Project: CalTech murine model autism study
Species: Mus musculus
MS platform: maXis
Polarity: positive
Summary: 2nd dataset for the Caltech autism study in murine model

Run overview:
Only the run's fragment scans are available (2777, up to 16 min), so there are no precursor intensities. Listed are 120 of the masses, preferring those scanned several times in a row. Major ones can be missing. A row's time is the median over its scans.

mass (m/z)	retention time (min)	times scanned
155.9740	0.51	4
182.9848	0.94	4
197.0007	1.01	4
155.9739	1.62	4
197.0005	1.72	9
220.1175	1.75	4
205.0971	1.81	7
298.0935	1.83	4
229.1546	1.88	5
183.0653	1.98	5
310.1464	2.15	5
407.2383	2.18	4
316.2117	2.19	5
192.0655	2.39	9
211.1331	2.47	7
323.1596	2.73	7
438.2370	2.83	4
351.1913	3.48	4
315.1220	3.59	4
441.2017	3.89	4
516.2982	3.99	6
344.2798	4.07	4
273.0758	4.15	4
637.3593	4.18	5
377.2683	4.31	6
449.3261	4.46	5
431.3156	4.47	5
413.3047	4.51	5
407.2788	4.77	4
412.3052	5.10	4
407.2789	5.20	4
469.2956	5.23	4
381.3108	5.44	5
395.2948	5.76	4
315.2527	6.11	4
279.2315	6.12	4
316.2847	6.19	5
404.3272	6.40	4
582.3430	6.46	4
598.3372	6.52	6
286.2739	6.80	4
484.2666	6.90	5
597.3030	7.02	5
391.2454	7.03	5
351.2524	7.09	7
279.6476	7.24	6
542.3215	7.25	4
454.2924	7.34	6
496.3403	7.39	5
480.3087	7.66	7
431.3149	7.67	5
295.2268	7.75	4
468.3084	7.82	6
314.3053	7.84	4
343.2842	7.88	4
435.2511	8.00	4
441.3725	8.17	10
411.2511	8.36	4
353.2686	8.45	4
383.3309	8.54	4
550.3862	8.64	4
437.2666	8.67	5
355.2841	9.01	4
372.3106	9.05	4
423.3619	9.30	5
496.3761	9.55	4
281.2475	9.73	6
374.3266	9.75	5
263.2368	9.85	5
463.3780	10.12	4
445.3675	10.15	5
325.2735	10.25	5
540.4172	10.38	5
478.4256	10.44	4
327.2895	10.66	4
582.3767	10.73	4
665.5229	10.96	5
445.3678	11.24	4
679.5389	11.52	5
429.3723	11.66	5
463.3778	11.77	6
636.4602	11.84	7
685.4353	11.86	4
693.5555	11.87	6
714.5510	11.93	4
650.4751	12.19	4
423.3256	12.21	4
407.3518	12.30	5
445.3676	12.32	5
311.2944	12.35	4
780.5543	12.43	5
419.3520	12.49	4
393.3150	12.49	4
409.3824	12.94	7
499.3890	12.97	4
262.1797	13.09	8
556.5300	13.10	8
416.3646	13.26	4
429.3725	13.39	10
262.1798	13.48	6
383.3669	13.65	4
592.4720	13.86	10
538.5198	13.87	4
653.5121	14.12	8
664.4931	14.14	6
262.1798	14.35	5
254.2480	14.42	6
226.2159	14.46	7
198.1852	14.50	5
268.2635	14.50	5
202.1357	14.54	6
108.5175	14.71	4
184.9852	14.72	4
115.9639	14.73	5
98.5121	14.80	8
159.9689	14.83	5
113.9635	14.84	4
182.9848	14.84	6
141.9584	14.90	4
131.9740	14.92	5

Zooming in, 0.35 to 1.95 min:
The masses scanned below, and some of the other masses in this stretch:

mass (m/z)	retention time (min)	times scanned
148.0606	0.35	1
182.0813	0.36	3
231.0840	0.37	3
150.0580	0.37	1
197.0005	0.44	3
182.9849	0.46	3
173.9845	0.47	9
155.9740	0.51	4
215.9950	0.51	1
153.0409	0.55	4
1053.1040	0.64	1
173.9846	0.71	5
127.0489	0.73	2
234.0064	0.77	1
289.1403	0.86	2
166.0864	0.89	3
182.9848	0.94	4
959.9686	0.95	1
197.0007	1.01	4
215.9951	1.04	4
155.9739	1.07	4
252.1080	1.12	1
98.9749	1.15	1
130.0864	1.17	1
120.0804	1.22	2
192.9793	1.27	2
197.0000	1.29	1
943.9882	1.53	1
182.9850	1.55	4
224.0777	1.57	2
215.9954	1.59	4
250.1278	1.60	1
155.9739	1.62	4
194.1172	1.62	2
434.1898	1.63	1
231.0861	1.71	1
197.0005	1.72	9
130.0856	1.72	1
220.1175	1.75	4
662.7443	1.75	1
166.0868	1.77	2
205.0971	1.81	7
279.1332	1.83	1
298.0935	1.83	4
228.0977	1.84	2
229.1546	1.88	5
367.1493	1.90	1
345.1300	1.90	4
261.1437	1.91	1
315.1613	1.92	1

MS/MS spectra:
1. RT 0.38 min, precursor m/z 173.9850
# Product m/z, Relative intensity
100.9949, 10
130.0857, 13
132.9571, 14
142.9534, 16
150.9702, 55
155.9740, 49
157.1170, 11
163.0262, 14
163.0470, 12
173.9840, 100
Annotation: Precursor loses H2O to 155.9740. No confident formula. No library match.

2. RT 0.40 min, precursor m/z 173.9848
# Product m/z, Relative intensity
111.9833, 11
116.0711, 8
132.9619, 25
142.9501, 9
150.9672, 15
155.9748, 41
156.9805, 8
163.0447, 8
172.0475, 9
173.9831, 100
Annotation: Precursor loses H2O to 155.9748. No confident formula. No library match.

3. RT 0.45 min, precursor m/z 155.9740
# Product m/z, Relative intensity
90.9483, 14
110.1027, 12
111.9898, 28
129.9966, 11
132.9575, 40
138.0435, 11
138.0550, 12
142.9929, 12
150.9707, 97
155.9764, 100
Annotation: Reads as inorganic or metal-containing ion.

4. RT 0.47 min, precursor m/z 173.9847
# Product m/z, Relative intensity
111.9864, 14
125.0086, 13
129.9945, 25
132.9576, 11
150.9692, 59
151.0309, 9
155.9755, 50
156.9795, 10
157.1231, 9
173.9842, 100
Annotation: Best ion formula, uncertain: C5H4NO4S+. A better scan would help confirm this.

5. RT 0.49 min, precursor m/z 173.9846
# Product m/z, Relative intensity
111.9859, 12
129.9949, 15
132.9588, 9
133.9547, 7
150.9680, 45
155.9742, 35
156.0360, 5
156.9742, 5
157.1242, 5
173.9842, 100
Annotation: Reads as inorganic or metal-containing ion.

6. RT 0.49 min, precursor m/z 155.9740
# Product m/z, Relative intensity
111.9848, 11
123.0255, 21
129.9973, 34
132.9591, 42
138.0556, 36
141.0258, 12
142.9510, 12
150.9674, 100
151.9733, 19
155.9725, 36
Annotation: Reads as inorganic or metal-containing ion.

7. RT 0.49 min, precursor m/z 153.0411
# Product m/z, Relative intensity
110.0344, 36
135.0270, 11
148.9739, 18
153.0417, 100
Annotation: Best ion formula, uncertain: C5H5N4O2+.
Structure candidates for C5H4N4O2 [M+H]+, most likely first: Oxypurinol, O=c1nc2[nH][nH]cc-2c(=O)[nH]1: 0.36; not listed: 0.64
Annotated peaks: m/z 110.0344 C4H4N3O+; m/z 153.0417 C5H5N4O2+ precursor

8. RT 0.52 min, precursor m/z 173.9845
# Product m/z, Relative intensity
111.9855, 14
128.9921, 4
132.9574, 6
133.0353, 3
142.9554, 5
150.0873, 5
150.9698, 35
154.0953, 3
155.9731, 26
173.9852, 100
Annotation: Reads as inorganic or metal-containing ion.

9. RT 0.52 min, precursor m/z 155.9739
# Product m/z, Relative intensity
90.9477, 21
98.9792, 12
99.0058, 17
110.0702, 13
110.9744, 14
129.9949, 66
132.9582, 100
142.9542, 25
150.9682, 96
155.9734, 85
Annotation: Reads as inorganic or metal-containing ion.

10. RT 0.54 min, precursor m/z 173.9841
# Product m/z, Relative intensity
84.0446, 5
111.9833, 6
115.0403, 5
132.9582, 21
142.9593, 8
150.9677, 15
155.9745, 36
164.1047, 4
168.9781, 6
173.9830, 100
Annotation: Reads as inorganic or metal-containing ion.

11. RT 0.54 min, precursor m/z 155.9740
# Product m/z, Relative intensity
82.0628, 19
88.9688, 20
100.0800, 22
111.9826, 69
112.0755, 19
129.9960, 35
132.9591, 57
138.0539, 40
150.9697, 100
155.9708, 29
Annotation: No confident formula. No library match.

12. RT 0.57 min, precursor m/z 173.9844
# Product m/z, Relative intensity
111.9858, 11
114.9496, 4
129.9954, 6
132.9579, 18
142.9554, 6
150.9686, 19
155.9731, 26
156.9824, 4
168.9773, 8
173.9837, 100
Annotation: Reads as inorganic or metal-containing ion.

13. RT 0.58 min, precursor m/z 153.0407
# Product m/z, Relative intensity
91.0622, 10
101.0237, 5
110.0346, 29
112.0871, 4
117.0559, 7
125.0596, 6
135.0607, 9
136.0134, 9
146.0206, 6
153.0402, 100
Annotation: [M+H]+ of C5H4N4O2; best candidate, uncertain: Oxypurinol, O=c1nc2[nH][nH]cc-2c(=O)[nH]1.

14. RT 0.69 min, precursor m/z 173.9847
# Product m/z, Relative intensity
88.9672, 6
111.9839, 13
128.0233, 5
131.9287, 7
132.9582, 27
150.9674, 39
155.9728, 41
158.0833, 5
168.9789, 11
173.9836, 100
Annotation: Reads as inorganic or metal-containing ion.

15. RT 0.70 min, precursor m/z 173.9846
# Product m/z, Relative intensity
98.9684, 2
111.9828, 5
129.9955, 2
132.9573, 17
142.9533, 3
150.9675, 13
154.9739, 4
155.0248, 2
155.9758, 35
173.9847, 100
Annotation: Reads as inorganic or metal-containing ion.

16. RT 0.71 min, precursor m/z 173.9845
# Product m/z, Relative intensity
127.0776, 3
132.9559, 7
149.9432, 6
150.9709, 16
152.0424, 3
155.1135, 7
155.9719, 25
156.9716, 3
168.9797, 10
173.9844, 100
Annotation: Reads as inorganic or metal-containing ion.

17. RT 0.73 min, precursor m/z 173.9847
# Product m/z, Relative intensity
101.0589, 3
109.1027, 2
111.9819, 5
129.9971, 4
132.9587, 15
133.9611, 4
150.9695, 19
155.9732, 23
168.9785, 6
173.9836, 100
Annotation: Reads as inorganic or metal-containing ion.

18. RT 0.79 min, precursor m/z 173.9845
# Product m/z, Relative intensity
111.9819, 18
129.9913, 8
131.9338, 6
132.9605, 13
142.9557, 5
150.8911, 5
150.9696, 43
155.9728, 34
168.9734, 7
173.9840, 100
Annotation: Reads as inorganic or metal-containing ion.

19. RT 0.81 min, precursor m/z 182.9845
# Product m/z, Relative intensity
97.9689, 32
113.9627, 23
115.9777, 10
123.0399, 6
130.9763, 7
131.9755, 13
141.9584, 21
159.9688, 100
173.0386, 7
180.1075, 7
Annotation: Reads as inorganic or metal-containing ion.

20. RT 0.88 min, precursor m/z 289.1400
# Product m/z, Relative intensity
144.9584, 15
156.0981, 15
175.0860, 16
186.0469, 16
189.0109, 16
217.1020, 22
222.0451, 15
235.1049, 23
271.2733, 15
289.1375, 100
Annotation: No confident formula. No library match.

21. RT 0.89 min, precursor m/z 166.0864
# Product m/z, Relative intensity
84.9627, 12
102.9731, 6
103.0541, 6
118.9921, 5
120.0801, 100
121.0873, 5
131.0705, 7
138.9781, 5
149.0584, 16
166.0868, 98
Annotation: C9H12NO2+; most likely C9H11NO2 as [M+H]+. No structure assigned. A better scan would help confirm this.
Structure candidates, most likely first: Cinnamic acid, O=C(O)C=Cc1ccccc1 as [M+NH4]+: 0.16; Phenylalanine, NC(Cc1ccccc1)C(=O)O as [M+H]+: 0.09; not listed: 0.75
Annotated peaks: m/z 103.0541 C8H7+; m/z 120.0801 C8H10N+; m/z 166.0868 C9H12NO2+ precursor

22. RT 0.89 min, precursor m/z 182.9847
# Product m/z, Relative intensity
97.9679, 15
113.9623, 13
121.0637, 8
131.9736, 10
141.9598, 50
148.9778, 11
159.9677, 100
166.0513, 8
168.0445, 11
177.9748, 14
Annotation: Reads as inorganic or metal-containing ion.

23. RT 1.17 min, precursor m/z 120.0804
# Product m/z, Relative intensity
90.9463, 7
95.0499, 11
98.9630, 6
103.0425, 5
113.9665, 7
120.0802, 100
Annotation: The ion is C8H10N+. Possibly formed in the source.

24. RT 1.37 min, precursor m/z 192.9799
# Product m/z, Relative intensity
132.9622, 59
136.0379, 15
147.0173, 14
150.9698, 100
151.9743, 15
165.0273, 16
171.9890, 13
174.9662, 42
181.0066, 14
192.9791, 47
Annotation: Reads as inorganic or metal-containing ion.

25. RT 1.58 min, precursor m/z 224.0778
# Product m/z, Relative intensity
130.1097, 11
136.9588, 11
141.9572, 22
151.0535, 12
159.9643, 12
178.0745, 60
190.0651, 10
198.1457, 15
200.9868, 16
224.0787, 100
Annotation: Best ion formula, uncertain: C8H10N5O3+. The call may need more than this one scan.

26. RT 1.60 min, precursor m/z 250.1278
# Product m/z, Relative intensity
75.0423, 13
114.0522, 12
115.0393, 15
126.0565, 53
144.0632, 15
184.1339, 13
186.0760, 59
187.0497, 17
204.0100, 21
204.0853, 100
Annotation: The ion is C10H20NO6+. A better scan would help confirm this.

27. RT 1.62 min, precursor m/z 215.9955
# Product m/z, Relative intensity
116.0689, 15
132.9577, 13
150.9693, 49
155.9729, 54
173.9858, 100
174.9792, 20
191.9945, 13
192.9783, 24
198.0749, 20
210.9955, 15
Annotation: Reads as inorganic or metal-containing ion. A better scan would help confirm this.

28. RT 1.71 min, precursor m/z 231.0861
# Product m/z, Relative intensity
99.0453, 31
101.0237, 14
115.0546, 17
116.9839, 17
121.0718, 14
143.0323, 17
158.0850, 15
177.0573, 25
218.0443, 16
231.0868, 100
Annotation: Fragments with one fitting formula: 115.0546 C9H7+, 101.0237 C4H5O3+. No confident formula. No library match.

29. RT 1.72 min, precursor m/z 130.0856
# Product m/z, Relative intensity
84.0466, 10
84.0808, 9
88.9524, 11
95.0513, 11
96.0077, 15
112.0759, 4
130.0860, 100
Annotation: Best ion formula, uncertain: C6H12NO2+. Possibly formed in the source.

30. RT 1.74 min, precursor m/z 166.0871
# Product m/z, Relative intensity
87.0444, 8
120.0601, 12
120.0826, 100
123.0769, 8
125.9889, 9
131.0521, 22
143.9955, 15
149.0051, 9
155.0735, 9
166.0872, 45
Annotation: Precursor loses CH2O2 to 120.0826. Fragments with one fitting formula: 87.0444 C4H7O2+. No confident formula. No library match.

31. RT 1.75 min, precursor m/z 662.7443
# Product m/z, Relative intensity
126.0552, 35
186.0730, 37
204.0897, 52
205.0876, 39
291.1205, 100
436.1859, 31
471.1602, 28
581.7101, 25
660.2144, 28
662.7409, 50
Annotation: Fragments with one fitting formula: 126.0552 C6H8NO2+. No confident formula. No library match.

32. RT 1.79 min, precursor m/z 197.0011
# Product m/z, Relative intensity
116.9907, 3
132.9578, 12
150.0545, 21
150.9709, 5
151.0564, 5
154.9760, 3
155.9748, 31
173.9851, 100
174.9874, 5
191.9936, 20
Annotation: Reads as inorganic or metal-containing ion.

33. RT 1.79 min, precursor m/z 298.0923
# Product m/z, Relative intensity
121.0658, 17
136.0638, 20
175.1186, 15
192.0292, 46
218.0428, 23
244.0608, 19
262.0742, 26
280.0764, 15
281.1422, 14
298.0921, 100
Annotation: Precursor loses 3 H2O to 244.0608. No confident formula. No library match.

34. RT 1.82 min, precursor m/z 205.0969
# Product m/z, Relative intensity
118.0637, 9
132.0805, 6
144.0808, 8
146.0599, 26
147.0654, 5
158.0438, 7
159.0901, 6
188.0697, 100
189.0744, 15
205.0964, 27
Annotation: [M+H]+ of C11H12N2O2, probably Tryptophan, NC(Cc1c[nH]c2ccccc12)C(=O)O. Likely class: Indoles and derivatives. A better scan would help confirm this.
Structure candidates for C11H12N2O2 [M+H]+, most likely first: Tryptophan, NC(Cc1c[nH]c2ccccc12)C(=O)O: 0.72; not listed: 0.28
Annotated peaks: m/z 132.0805 C9H10N+ (piece *Cc1c[nH]c2ccccc12); m/z 144.0808 C10H10N+; m/z 146.0599 C9H8NO+; m/z 188.0697 C11H10NO2+; m/z 205.0964 C11H13N2O2+ precursor

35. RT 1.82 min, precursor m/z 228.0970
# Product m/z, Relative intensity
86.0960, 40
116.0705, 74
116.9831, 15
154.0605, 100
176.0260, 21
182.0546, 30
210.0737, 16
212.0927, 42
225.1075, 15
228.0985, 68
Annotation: Precursor loses C2H6O to 182.0546. Fragments with one fitting formula: 154.0605 C6H8N3O2+, 116.0705 C5H10NO2+, 86.0960 C5H12N+. Commonly read as 86.0960 (leucine or isoleucine immonium), though other structures fit. No confident formula. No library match.

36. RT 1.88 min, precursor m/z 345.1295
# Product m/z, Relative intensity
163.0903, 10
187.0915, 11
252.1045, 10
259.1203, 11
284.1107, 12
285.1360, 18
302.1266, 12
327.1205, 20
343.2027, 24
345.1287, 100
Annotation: No confident formula. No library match.

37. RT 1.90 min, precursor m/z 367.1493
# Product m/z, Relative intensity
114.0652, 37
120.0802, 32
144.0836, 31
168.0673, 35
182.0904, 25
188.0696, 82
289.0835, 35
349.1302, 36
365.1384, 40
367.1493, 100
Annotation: Best ion formula, uncertain: C17H23N2O7+. The call may need more than this one scan.

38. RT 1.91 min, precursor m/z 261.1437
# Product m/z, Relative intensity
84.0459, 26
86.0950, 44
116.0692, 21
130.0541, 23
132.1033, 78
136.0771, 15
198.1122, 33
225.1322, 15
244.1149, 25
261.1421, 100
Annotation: No confident formula. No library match.

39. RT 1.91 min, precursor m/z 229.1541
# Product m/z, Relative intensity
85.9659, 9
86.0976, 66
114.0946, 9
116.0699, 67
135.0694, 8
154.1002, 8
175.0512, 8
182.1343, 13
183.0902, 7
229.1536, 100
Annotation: C11H21N2O3+; most likely C11H20N2O3 as [M+H]+. No structure assigned.

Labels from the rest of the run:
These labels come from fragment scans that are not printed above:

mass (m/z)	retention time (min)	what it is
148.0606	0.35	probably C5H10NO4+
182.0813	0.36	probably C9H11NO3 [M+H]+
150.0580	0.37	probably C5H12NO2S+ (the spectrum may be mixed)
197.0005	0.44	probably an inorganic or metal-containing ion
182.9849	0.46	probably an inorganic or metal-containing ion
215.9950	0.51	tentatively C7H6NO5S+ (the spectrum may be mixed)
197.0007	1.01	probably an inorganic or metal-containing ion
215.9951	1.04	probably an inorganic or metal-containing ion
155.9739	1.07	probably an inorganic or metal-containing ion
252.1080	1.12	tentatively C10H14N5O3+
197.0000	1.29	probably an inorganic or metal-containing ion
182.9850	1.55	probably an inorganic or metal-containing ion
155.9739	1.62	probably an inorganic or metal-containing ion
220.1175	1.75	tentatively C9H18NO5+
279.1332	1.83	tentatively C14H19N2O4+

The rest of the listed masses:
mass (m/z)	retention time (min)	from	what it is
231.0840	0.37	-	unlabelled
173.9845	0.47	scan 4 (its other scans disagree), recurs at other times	tentatively C5H4NO4S+ (perhaps background, or a peak's tail)
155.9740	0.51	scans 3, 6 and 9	probably an inorganic or metal-containing ion
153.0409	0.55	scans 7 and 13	tentatively Oxypurinol, C5H4N4O2 [M+H]+
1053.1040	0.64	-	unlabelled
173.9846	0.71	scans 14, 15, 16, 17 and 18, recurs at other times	probably an inorganic or metal-containing ion (perhaps background, or a peak's tail)
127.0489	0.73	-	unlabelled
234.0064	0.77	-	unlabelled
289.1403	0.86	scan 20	unlabelled
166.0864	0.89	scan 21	probably C9H11NO2 [M+H]+
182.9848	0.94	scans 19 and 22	probably an inorganic or metal-containing ion
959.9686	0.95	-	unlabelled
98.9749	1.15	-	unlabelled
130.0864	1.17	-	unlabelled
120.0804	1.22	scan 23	probably C8H10N+
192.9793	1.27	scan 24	probably an inorganic or metal-containing ion
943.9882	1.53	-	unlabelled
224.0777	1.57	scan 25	tentatively C8H10N5O3+
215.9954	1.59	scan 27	probably an inorganic or metal-containing ion
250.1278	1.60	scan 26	probably C10H20NO6+
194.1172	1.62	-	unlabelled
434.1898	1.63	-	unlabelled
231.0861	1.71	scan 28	unlabelled
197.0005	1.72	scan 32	probably an inorganic or metal-containing ion
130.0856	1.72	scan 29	tentatively C6H12NO2+
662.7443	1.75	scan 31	unlabelled
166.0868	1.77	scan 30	unlabelled
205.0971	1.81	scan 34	likely Tryptophan, C11H12N2O2 [M+H]+
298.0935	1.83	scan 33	unlabelled
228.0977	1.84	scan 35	unlabelled
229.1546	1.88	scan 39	probably C11H20N2O3 [M+H]+
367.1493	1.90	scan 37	tentatively C17H23N2O7+
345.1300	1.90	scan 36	unlabelled
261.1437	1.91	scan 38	unlabelled
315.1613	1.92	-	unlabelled